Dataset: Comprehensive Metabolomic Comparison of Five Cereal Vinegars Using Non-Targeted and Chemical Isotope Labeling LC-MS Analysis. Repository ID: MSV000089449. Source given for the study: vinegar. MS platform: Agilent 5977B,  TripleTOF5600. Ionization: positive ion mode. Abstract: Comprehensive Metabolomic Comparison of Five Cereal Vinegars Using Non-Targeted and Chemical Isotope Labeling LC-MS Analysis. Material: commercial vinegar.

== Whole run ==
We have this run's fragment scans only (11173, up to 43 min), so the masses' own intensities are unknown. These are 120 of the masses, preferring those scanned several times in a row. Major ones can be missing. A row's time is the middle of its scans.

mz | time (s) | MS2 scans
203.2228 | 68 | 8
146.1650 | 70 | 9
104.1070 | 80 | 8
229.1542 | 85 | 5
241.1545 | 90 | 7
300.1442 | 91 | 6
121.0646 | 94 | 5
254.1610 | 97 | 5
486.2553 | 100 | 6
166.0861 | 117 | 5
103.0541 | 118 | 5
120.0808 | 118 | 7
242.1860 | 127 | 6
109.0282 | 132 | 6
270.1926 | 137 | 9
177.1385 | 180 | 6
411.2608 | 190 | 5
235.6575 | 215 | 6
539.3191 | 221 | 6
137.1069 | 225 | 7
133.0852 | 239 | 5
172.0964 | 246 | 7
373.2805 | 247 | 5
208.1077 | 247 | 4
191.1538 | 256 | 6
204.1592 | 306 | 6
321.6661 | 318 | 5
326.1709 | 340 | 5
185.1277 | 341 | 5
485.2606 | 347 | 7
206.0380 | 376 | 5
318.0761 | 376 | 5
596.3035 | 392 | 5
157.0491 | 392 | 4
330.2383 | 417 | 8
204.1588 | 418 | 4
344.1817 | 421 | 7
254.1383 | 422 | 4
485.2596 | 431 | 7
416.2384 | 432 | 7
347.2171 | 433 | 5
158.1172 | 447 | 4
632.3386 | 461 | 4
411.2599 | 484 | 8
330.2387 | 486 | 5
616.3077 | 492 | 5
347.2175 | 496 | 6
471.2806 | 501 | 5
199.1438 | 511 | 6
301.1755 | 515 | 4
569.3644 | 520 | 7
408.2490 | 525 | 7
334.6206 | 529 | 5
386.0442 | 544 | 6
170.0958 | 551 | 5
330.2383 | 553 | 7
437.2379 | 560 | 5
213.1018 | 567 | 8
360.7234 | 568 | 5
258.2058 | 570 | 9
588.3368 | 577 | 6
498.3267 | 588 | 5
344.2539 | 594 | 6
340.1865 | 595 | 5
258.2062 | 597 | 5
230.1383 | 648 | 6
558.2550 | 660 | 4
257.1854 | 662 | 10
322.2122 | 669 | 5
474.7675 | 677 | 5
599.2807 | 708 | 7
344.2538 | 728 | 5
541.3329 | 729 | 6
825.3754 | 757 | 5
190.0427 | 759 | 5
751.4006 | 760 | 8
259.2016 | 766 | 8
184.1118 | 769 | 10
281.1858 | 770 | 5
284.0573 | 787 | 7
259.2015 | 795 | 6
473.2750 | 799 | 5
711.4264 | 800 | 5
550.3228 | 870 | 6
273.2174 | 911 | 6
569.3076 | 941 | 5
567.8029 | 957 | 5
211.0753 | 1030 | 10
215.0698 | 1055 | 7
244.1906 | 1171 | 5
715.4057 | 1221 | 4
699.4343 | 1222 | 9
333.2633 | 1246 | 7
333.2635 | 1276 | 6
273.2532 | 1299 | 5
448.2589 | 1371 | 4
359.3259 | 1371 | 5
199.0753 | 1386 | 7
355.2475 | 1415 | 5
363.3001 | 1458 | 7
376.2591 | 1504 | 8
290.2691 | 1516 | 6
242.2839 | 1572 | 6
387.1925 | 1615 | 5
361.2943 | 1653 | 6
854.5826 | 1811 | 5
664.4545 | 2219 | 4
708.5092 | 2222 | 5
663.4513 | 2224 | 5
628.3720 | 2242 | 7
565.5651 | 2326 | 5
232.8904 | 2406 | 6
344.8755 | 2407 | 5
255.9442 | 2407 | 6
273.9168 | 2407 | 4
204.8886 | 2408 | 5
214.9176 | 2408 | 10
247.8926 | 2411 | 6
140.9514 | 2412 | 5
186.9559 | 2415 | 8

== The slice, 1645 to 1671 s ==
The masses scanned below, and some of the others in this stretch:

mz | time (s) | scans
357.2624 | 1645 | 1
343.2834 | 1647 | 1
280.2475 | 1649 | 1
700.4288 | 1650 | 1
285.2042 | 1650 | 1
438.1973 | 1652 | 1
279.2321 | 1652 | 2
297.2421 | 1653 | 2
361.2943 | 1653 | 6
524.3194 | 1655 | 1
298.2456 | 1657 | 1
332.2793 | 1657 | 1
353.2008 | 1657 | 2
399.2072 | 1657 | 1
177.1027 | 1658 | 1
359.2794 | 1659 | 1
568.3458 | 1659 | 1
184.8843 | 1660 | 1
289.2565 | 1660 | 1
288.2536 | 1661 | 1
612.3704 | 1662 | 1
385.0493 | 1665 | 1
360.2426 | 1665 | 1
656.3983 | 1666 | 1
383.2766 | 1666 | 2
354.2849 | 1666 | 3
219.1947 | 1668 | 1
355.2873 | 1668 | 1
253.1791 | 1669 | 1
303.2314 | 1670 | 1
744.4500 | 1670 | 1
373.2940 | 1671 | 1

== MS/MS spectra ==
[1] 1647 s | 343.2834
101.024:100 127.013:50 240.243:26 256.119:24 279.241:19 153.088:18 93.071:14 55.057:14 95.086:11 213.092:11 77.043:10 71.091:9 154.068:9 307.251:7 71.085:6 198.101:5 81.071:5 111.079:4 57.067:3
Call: Tentative composition C20H39O4+.

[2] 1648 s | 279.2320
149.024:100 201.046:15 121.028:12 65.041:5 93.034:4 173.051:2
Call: Tentative composition C18H31O2+. The call may need more than this one scan. Much of the strong signal is not assigned to this ion.

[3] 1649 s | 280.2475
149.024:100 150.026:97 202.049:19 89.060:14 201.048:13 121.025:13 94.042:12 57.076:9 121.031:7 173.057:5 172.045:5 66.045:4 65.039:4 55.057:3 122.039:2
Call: Tentative composition C14H34NO4+.

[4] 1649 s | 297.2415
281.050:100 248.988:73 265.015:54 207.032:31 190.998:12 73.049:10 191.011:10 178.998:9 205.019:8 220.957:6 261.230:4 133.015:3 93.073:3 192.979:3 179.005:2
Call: Likely siloxane background ion. Confidence 0.95.

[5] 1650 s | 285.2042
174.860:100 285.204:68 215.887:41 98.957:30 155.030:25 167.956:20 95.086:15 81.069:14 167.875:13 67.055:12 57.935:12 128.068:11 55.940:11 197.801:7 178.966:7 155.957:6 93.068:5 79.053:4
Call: Tentative composition C16H29O4+. The call may need more than this one scan. Much of the strong signal is not assigned to this ion.

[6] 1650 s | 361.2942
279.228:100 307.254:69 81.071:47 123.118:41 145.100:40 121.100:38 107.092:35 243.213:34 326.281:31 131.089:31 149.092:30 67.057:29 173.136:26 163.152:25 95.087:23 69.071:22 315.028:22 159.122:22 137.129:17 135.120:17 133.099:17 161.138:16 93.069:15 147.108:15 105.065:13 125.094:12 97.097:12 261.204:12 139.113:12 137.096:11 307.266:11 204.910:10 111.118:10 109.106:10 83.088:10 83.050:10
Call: By mass alone: 139.113 C9H15O+, 123.118 C9H15+, 105.065 C3H9N2O2+, 95.087 C7H11+, 93.069 C7H9+, 81.071 C6H9+.

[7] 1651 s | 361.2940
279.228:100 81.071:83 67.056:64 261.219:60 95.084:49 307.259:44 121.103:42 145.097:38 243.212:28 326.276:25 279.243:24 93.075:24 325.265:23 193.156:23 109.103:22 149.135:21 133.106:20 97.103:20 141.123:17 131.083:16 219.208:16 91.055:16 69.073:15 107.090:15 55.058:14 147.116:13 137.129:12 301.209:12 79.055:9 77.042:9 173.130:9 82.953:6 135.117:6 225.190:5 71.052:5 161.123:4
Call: By mass alone: 145.097 C6H13N2O2+, 135.117 C10H15+, 91.055 C7H7+, 81.071 C6H9+, 79.055 C6H7+.

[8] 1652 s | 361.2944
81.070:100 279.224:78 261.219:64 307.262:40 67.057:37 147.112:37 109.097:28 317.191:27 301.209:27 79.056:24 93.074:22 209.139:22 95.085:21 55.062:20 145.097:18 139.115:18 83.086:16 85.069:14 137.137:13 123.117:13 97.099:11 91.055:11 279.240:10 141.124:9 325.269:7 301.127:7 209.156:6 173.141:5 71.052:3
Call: Tentative composition C20H41O5+. Much of the strong signal is not assigned to this ion.

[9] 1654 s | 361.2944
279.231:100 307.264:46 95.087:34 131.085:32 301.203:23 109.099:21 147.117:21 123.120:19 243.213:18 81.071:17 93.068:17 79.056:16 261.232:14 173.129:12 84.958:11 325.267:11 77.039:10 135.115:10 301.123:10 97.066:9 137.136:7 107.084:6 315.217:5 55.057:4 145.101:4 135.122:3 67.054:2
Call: Tentative composition C20H41O5+. Confidence 0.59.
Assigned peaks: 77.039 C6H5+; 81.071 C6H9+; 97.066 C6H9O+; 131.085 C10H11+; 147.117 C11H15+; 279.231 C18H31O2+; 307.264 C20H35O2+ (3 H2O lost)

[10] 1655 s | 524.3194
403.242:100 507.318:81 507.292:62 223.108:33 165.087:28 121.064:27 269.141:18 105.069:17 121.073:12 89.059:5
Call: Mass differences fit NH3 to 507.292. By mass alone: 89.059 C4H9O2+.

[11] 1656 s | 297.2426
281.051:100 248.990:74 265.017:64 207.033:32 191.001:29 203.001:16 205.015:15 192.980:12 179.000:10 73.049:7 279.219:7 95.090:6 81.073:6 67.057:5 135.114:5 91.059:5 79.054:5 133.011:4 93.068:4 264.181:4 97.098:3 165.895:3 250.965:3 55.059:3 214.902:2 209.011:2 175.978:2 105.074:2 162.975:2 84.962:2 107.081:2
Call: Likely siloxane background ion. Confidence 0.95.

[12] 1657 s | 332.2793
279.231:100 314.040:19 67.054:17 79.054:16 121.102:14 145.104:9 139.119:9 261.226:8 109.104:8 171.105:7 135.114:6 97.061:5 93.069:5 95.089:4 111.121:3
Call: Tentative composition C18H38NO4+. Confidence 0.60.
Assigned peaks: 67.054 C5H7+; 79.054 C6H7+; 93.069 C7H9+; 121.102 C9H13+; 279.231 C18H31O2+ (2 H2O + NH3 lost)

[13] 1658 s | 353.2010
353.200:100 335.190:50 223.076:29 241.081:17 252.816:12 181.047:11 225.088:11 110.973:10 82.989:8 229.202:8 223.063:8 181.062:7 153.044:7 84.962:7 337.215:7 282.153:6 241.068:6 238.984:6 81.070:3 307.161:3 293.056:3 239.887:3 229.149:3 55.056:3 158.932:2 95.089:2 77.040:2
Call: Mass differences fit H2O to 335.190. By mass alone: 81.070 C6H9+.

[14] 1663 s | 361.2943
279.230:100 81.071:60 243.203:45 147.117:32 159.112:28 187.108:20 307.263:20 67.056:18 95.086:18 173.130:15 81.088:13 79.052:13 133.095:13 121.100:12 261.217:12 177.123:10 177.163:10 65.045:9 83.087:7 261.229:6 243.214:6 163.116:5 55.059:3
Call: Tentative composition C20H41O5+.

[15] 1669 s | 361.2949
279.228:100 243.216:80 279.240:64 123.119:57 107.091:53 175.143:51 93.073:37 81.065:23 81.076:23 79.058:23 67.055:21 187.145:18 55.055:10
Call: By mass alone: 67.055 C5H7+, 55.055 C4H7+.

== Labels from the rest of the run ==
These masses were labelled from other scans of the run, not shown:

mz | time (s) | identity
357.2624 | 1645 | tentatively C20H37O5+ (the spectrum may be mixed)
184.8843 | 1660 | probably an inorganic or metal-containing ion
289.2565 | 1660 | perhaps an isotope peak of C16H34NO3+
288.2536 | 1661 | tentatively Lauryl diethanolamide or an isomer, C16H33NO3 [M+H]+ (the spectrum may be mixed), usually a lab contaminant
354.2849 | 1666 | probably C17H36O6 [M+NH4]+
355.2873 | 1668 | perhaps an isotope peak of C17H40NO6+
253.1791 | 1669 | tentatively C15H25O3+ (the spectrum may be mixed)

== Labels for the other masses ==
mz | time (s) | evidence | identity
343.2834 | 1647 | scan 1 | tentatively C20H39O4+
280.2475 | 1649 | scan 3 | tentatively C14H34NO4+
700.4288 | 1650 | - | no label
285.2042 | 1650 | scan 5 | tentatively C16H29O4+ (the spectrum may be mixed)
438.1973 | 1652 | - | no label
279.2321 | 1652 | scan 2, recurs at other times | tentatively C18H31O2+ (the spectrum may be mixed) (perhaps background, or a peak's tail)
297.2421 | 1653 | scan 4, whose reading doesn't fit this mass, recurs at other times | no label (perhaps background, or a peak's tail)
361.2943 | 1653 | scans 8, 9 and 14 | tentatively C20H41O5+ (the spectrum may be mixed)
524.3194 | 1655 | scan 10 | no label
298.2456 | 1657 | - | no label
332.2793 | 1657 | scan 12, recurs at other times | tentatively C18H38NO4+ (perhaps background, or a peak's tail)
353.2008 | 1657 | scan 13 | no label
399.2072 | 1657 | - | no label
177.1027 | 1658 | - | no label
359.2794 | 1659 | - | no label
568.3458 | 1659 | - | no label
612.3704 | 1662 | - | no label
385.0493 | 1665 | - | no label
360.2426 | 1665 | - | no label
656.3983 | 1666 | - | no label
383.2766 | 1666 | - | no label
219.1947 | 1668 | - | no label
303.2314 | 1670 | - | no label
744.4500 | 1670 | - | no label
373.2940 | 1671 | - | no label